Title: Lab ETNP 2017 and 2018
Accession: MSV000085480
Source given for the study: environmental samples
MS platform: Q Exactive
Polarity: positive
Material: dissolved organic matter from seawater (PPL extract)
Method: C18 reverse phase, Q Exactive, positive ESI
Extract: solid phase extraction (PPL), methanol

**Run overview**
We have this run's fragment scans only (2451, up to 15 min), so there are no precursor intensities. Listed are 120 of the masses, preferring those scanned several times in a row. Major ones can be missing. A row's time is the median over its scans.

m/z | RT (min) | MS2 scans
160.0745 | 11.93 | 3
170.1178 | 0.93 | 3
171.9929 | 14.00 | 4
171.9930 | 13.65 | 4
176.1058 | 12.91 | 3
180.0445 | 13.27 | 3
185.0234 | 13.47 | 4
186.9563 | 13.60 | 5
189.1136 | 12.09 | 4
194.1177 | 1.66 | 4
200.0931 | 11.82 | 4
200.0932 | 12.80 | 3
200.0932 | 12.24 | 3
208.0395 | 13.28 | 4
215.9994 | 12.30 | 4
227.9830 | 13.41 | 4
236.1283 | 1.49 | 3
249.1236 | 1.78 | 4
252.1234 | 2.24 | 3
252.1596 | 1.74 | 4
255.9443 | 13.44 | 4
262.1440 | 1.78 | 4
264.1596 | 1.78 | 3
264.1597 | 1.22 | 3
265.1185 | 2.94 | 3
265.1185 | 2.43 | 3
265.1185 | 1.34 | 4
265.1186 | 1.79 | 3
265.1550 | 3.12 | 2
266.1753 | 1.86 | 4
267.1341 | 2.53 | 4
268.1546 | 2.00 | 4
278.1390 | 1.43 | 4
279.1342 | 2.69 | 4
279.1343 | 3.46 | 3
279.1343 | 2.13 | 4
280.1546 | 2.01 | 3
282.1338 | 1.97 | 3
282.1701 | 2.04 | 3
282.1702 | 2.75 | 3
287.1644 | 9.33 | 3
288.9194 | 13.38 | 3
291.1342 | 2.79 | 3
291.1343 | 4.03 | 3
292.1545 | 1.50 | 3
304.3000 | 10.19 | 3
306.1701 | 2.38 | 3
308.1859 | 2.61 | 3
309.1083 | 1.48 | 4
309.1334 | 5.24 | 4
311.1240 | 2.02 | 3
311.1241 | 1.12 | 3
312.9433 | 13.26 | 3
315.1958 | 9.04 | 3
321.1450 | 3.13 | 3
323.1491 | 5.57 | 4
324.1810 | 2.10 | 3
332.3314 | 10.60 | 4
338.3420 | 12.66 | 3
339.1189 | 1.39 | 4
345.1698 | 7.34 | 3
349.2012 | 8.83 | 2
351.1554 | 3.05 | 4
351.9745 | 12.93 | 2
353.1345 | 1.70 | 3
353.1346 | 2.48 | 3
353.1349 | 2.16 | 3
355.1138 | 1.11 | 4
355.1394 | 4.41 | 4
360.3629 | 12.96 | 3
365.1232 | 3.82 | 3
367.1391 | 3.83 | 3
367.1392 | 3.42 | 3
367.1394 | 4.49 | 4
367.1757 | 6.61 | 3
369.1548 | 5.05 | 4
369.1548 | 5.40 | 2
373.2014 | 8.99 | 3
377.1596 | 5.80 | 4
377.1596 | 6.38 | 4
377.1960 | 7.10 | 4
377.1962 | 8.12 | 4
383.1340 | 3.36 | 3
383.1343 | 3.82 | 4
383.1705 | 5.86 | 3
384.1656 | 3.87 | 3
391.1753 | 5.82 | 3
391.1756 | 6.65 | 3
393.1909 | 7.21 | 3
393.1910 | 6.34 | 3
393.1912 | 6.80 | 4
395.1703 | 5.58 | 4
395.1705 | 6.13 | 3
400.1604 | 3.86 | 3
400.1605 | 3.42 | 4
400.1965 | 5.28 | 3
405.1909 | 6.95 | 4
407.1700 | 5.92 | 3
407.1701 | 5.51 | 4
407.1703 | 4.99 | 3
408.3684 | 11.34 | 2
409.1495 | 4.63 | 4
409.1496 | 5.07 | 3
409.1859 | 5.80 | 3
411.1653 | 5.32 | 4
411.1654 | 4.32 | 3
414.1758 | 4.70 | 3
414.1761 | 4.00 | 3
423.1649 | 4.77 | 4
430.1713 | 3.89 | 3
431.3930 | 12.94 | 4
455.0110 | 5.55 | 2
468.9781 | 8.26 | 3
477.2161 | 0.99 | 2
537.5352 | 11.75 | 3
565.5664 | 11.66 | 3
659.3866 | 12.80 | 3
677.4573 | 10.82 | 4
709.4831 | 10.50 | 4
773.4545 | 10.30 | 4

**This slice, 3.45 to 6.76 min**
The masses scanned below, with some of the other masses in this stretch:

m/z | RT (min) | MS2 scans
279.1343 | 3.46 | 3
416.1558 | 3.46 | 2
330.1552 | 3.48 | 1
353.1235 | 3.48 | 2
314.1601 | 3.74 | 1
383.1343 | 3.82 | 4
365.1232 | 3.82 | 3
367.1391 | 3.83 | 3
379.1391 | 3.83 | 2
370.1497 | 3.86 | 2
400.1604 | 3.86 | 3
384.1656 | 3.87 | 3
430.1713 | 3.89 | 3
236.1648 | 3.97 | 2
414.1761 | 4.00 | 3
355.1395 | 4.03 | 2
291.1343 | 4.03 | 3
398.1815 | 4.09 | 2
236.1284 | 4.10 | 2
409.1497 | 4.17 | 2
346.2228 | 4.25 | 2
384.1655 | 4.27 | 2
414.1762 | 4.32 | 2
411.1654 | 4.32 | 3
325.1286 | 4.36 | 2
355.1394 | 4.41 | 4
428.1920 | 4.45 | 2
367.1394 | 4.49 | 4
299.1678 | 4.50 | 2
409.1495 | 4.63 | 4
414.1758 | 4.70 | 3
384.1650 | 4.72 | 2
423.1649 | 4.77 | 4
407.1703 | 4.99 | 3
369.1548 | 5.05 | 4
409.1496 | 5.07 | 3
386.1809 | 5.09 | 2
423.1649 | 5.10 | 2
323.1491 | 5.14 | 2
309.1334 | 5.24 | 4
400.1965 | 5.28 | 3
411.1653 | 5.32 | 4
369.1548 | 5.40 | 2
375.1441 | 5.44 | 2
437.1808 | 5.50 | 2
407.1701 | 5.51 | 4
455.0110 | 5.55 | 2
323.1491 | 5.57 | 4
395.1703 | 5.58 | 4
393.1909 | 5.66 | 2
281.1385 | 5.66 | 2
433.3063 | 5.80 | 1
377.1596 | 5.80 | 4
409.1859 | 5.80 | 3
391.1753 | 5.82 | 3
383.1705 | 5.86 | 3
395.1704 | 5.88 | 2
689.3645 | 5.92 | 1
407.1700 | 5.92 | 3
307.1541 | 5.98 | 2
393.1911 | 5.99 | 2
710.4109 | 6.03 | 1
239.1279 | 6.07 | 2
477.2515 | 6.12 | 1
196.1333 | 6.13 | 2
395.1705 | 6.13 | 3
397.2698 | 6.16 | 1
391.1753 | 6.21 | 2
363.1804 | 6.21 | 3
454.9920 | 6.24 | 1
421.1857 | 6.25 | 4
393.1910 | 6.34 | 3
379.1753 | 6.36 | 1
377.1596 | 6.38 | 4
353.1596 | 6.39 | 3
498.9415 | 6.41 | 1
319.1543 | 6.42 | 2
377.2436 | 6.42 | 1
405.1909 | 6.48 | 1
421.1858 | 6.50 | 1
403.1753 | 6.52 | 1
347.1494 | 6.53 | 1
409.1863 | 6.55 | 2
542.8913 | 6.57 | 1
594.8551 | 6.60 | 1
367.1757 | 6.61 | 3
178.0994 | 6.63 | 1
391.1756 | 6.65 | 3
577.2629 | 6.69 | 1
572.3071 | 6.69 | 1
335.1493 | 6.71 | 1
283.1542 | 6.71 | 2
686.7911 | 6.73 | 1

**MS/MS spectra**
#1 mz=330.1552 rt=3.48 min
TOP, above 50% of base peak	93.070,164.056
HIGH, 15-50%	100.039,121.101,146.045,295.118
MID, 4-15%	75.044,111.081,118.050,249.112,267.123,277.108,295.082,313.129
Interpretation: Assigned ions: 164.056 C5H10NO5+, 121.101 C9H13+, 100.039 C4H6NO2+, 93.070 C7H9+. Composition C15H24NO7+; not identified further. (p = 1.00)

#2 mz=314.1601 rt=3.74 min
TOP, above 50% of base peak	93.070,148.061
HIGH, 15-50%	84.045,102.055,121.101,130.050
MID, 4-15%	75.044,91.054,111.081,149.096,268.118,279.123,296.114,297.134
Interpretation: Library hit: CC(=CCNC(CCC(=O)O)C(=O)O)CCC=C(C)C(=O)O; C15H23NO6; [M+H]+.

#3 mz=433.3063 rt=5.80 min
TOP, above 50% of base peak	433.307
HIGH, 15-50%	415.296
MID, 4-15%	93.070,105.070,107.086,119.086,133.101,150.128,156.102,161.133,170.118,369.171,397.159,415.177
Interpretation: Assigned product ions: 415.296 C25H39N2O3+, 170.118 C9H16NO2+, 105.070 C8H9+. Best ion formula, uncertain: C25H41N2O4+. (p = 0.82)

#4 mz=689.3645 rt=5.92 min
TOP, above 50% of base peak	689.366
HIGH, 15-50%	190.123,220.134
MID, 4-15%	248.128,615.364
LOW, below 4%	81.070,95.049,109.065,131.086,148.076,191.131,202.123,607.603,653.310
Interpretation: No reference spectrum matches. Formula: undetermined. Losses from the precursor: C2H2O3 to 615.364. Low-mass fragments fit 109.065 C7H9O+, 95.049 C6H7O+, 81.070 C6H9+.

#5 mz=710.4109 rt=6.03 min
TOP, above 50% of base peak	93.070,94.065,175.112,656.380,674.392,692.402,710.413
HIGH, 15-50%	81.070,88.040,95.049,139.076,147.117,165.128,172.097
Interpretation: Fragments: 692.402 C37H58NO11+, 674.392 C37H56NO10+, 656.380 C37H54NO9+, 175.112 C12H15O+, 94.065 C6H8N+, 93.070 C7H9+. Composition C37H60NO12+; not identified further. (p = 0.97)

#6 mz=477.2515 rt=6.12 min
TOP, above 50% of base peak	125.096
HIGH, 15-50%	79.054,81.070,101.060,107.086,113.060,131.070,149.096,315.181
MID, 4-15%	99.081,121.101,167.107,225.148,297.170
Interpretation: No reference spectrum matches. Ranked ion formulas (unconfirmed): C23H41O8S+, score 0.11. Low-mass fragments fit 125.096 C8H13O+, 113.060 C6H9O2+, 107.086 C8H11+, 101.060 C5H9O2+, 81.070 C6H9+.

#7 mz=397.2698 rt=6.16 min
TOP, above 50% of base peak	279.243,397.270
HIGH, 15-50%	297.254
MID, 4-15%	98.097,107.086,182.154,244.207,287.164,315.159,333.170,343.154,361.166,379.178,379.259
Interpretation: Fragment formulas: 379.259 C21H35N2O4+, 297.254 C17H33N2O2+, 279.243 C17H31N2O+, 182.154 C11H20NO+. Likely formula C21H36N2O5 ([M+H]+, ion C21H37N2O5+). (p = 0.83)

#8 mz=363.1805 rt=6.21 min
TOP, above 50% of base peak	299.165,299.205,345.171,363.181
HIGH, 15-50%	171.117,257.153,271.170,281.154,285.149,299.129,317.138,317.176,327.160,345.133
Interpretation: Assigned product ions: 345.171 C20H25O5+, 327.160 C20H23O4+, 317.176 C19H25O4+, 299.165 C19H23O3+, 271.170 C18H23O2+, 171.117 C13H15+. Likely formula C20H26O6 ([M+H]+, ion C20H27O6+). (p = 0.87)

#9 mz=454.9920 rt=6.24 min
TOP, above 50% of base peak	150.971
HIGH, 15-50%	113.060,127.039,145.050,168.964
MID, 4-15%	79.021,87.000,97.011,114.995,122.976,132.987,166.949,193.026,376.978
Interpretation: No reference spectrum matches. Ranked ion formulas (unconfirmed): C11H17KN2O11PS+, score 0.16. Low-mass fragments fit 145.050 C6H9O4+, 127.039 C6H7O3+, 113.060 C6H9O2+.

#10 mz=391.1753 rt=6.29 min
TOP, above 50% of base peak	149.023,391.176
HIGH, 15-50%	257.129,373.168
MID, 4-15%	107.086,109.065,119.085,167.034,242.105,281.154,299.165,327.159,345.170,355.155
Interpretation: Peaks explained: 345.170 C20H25O5+, 327.159 C20H23O4+, 149.023 C8H5O3+. Likely formula C21H26O7 ([M+H]+, ion C21H27O7+). (p = 0.79)

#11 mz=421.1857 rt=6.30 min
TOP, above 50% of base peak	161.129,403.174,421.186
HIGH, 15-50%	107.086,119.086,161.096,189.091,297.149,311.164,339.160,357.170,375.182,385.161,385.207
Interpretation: Fragments: 357.170 C21H25O5+, 339.160 C21H23O4+, 311.164 C20H23O3+, 297.149 C19H21O3+, 161.096 C11H13O+, 119.086 C9H11+. Likely formula C22H28O8 ([M+H]+, ion C22H29O8+). (p = 0.91)

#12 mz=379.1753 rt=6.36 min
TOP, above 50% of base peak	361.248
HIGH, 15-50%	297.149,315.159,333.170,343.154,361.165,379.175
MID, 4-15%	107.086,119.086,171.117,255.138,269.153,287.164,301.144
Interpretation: Fragments: 361.165 C20H25O6+, 315.159 C19H23O4+. Likely formula C20H26O7 ([M+H]+, ion C20H27O7+). (p = 0.96)

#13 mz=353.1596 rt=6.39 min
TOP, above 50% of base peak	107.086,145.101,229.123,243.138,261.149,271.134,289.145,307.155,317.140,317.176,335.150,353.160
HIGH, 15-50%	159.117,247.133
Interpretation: Assigned product ions: 317.140 C18H21O5+, 307.155 C17H23O5+, 289.145 C17H21O4+, 107.086 C8H11+. Likely formula C18H24O7 ([M+H]+, ion C18H25O7+). (p = 0.89)

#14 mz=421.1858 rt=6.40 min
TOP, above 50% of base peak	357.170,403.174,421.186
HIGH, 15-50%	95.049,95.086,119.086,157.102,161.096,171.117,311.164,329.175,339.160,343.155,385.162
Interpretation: Assigned ions: 357.170 C21H25O5+, 339.160 C21H23O4+, 311.164 C20H23O3+, 119.086 C9H11+. Likely formula C22H28O8 ([M+H]+, ion C22H29O8+). (p = 0.86).
Ranked candidates for C22H28O8 [M+H]+:
  10% CC1CC12C(=O)C1=C(C(=O)C2O)C2(C)CCCC(C)(CC(=O)O)C2C(O)C1OC=O
  90% not listed

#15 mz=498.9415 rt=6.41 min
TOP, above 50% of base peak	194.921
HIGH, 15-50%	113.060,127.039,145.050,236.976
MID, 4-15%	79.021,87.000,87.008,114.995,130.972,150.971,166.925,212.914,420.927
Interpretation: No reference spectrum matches. Formula: undetermined. Low-mass fragments fit 145.050 C6H9O4+, 127.039 C6H7O3+, 113.060 C6H9O2+, 87.008 C3H3O3+.

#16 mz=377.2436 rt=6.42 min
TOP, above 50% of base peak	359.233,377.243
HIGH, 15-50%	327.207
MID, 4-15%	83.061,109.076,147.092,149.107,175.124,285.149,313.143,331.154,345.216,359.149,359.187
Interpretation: Fragments: 359.233 C21H31N2O3+, 327.207 C20H27N2O2+. Likely formula C21H32N2O4 ([M+H]+, ion C21H33N2O4+). (p = 0.87)

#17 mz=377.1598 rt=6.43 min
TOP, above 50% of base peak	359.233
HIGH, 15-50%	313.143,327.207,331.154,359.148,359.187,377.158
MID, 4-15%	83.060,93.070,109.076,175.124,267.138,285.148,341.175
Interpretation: Assigned product ions: 359.148 C20H23O6+, 331.154 C19H23O5+, 313.143 C19H21O4+. Best ion formula, uncertain: C20H25O7+.

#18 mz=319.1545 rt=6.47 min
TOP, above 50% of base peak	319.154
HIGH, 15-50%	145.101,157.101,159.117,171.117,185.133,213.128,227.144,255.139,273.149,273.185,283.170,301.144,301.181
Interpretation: Peaks explained: 301.144 C18H21O4+, 273.149 C17H21O3+. Likely formula C18H22O5 ([M+H]+, ion C18H23O5+). (p = 0.87)

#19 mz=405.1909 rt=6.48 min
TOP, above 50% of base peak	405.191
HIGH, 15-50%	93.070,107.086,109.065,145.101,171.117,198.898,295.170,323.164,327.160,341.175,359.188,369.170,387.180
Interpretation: Assigned ions: 387.180 C22H27O6+, 369.170 C22H25O5+, 341.175 C21H25O4+. Likely formula C22H28O7 ([M+H]+, ion C22H29O7+). (p = 0.83)

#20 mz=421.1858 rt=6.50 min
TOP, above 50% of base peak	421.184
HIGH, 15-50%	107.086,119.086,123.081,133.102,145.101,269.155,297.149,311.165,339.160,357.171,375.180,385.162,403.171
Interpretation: Fragments: 357.171 C21H25O5+, 311.165 C20H23O3+, 107.086 C8H11+. Likely formula C22H28O8 ([M+H]+, ion C22H29O8+). (p = 0.88)

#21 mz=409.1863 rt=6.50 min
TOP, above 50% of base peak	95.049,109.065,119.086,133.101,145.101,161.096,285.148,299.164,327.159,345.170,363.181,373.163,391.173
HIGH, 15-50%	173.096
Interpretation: Assigned product ions: 345.170 C20H25O5+, 299.164 C19H23O3+. Likely formula C21H28O8 ([M+H]+, ion C21H29O8+). (p = 0.94) Class: Prenol lipids.

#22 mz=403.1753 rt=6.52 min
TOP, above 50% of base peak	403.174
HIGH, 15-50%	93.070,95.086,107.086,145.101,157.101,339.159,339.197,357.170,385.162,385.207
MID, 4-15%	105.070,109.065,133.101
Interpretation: Composition C22H27O7+; not identified further. (p = 0.99)

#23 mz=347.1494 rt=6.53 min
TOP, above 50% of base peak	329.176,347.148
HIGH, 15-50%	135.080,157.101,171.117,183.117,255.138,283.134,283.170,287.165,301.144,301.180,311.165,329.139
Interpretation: Assigned ions: 329.139 C19H21O5+, 301.144 C18H21O4+, 283.134 C18H19O3+, 255.138 C17H19O2+. Likely formula C19H22O6 ([M+H]+, ion C19H23O6+). (p = 0.91)

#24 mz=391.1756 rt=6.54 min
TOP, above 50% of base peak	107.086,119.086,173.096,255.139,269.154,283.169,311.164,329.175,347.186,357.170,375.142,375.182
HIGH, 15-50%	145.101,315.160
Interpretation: Fragment formulas: 329.175 C20H25O4+, 311.164 C20H23O3+. Best ion formula, uncertain: C21H27O7+. (p = 0.75)

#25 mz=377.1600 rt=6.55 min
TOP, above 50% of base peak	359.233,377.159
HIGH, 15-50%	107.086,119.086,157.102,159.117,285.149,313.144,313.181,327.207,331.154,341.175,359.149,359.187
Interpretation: Peaks explained: 359.149 C20H23O6+, 331.154 C19H23O5+, 313.144 C19H21O4+. Composition C20H25O7+; not identified further. (p = 1.00)

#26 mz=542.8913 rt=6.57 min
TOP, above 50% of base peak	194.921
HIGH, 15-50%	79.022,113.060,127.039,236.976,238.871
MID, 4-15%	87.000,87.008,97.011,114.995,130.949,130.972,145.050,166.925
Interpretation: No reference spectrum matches. Formula: undetermined. Low-mass fragments fit 145.050 C6H9O4+, 127.039 C6H7O3+, 113.060 C6H9O2+, 87.008 C3H3O3+.

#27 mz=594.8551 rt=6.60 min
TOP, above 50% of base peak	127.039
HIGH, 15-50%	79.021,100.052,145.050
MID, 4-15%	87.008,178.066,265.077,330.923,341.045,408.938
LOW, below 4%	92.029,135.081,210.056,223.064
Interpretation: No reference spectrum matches. Formula: undetermined. Low-mass fragments fit 145.050 C6H9O4+, 127.039 C6H7O3+, 87.008 C3H3O3+.

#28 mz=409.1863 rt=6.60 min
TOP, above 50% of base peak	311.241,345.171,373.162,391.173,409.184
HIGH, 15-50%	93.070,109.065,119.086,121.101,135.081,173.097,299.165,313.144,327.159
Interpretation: Peaks explained: 345.171 C20H25O5+, 327.159 C20H23O4+, 313.144 C19H21O4+, 299.165 C19H23O3+, 135.081 C9H11O+, 109.065 C7H9O+. Likely formula C21H28O8 ([M+H]+, ion C21H29O8+). (p = 0.94)

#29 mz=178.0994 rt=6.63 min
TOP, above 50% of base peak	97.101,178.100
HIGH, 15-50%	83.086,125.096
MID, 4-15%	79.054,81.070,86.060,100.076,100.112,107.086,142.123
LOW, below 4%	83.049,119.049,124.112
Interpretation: Fragment formulas: 142.123 C8H16NO+, 100.112 C6H14N+, 100.076 C5H10NO+, 97.101 C7H13+, 86.060 C4H8NO+, 83.086 C6H11+. [M+H]+ of C8H16ClNO; best candidate, uncertain: 8-chlorooctanamide, NC(=O)CCCCCCCCl. (p = 0.64). Class: Fatty Acyls.
Ranked candidates for C8H16ClNO [M+H]+:
  64% 8-chlorooctanamide, NC(=O)CCCCCCCCl
  36% not listed

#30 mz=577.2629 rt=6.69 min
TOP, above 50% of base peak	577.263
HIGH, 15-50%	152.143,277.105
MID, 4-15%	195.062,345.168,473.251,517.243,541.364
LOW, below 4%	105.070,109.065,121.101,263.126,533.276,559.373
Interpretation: Peaks explained: 517.243 C28H37O9+, 473.251 C25H38NaO7+, 345.168 C18H26NaO5+, 277.105 C13H18NaO5+, 195.062 C8H12NaO4+, 109.065 C7H9O+. Likely formula C28H42O11 ([M+Na]+, ion C28H42NaO11+). (p = 0.80)

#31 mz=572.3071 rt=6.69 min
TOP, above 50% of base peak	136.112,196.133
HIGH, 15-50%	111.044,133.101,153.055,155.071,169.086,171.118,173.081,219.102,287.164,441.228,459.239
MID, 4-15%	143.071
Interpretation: Elutes with scan 30, and the two masses fit one molecule, C28H42O11, as [M+Na]+ there and [M+NH4]+ here. The ion is then C28H46NO11+.

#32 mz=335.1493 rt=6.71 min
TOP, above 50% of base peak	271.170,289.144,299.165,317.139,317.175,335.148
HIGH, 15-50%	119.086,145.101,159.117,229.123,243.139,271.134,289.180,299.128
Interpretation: Fragment formulas: 317.139 C18H21O5+, 289.144 C17H21O4+. Likely formula C18H22O6 ([M+H]+, ion C18H23O6+). (p = 0.73)

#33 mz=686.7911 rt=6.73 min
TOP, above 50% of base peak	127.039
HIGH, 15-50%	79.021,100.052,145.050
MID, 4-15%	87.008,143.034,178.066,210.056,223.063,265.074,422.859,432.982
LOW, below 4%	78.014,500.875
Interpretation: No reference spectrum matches. Formula: undetermined. Low-mass fragments fit 145.050 C6H9O4+, 143.034 C6H7O4+, 127.039 C6H7O3+, 87.008 C3H3O3+.

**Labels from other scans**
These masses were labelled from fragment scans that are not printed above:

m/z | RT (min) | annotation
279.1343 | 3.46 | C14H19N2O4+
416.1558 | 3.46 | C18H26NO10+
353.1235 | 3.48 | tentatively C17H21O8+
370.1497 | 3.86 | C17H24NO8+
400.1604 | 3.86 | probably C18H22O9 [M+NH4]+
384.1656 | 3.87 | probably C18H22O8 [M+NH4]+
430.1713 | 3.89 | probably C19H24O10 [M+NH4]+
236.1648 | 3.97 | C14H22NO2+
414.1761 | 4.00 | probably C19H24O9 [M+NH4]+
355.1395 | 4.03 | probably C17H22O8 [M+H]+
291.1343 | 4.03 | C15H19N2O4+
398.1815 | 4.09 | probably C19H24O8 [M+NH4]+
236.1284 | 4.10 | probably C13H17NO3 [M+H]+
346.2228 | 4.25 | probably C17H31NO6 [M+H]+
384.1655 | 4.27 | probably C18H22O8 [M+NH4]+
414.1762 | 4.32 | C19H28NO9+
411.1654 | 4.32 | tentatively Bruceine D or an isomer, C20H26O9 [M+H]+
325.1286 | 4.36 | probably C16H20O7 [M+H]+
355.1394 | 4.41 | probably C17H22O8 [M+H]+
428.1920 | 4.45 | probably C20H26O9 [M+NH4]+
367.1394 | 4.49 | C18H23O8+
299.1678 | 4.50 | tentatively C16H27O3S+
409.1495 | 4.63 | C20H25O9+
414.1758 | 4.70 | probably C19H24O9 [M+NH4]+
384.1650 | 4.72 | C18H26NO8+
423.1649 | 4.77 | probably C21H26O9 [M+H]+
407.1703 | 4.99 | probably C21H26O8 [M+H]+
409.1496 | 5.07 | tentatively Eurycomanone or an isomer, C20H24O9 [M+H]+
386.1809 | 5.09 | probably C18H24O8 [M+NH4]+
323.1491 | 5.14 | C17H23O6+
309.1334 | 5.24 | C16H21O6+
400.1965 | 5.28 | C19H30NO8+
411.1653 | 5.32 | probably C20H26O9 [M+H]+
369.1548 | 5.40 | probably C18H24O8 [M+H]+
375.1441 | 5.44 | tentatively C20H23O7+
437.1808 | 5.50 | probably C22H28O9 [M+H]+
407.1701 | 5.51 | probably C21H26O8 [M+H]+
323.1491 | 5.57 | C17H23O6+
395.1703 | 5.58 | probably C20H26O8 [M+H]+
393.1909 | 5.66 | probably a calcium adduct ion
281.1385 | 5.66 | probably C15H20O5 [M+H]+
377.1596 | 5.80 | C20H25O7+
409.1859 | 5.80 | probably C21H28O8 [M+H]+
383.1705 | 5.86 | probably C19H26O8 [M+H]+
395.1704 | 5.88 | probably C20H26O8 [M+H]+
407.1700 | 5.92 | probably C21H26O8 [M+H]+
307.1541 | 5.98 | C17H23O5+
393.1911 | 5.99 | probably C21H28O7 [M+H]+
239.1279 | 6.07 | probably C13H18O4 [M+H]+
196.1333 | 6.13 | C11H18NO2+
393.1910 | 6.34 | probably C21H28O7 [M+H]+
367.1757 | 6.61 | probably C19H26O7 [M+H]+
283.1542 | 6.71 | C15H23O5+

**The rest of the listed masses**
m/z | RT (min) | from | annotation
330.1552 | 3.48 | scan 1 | C15H24NO7+
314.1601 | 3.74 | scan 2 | putatively CC(=CCNC(CCC(=O)O)C(=O)O)CCC=C(C)C(=O)O, C15H23NO6 [M+H]+
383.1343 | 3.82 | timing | probably [M+H]+ of the molecule that gives 400.1604 (C18H22O9)
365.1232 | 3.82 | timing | probably [M+H-H2O]+ of the molecule that gives 400.1604 (C18H22O9)
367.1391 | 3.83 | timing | probably [M+H]+ of the molecule that gives 384.1656 (C18H22O8)
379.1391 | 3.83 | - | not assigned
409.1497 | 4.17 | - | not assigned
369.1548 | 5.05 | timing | probably [M+H]+ of the molecule that gives 386.1809 (C18H24O8)
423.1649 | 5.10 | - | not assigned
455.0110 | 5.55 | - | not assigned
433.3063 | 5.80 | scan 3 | tentatively C25H41N2O4+
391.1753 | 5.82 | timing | probably [M+H-H2O]+ of the molecule that gives 409.1859 (C21H28O8)
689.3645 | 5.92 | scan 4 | not assigned
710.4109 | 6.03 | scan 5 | C37H60NO12+
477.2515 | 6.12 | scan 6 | not assigned
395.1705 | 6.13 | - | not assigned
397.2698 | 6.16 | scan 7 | probably C21H36N2O5 [M+H]+
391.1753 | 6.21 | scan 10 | probably C21H26O7 [M+H]+
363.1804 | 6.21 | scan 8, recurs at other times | probably C20H26O6 [M+H]+ (perhaps background, or a peak's tail)
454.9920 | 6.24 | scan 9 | not assigned
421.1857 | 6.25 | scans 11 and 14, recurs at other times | probably C22H28O8 [M+H]+ (perhaps background, or a peak's tail)
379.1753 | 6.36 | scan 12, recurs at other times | probably C20H26O7 [M+H]+ (perhaps background, or a peak's tail)
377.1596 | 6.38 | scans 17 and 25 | tentatively C20H25O7+
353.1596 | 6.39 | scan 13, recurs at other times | probably C18H24O7 [M+H]+ (perhaps background, or a peak's tail)
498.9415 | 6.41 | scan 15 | not assigned
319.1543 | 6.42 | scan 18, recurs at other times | probably C18H22O5 [M+H]+ (perhaps background, or a peak's tail)
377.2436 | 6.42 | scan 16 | probably C21H32N2O4 [M+H]+
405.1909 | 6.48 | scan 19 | probably C22H28O7 [M+H]+
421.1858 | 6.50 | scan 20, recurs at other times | probably C22H28O8 [M+H]+ (perhaps background, or a peak's tail)
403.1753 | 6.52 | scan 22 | C22H27O7+
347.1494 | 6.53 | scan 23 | probably C19H22O6 [M+H]+
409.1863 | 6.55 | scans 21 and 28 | probably C21H28O8 [M+H]+
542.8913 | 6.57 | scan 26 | not assigned
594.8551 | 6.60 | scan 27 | not assigned
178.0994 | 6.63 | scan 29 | tentatively 8-chlorooctanamide, C8H16ClNO [M+H]+
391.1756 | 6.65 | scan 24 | tentatively C21H27O7+
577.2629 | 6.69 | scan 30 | probably C28H42O11 [M+Na]+
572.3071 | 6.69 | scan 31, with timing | probably [M+NH4]+ of the molecule that gives 577.2629 (C28H42O11)
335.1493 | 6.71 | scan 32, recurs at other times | probably C18H22O6 [M+H]+ (perhaps background, or a peak's tail)
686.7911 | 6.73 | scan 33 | not assigned

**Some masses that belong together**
- At 3.86 min, 3 masses probably come from one molecule, C18H22O9: 400.1604 [M+NH4]+, 383.1343 [M+H]+ and 365.1232 [M+H-H2O]+.
- At 3.87 min, 2 masses probably come from one molecule, C18H22O8: 384.1656 [M+NH4]+ and 367.1391 [M+H]+.
- At 5.09 min, 2 masses probably come from one molecule, C18H24O8: 386.1809 [M+NH4]+ and 369.1548 [M+H]+.
- At 5.80 min, 2 masses probably come from one molecule, C21H28O8: 409.1859 [M+H]+ and 391.1753 [M+H-H2O]+.
- At 6.69 min, 2 masses probably come from one molecule, C28H42O11: 577.2629 [M+Na]+ and 572.3071 [M+NH4]+.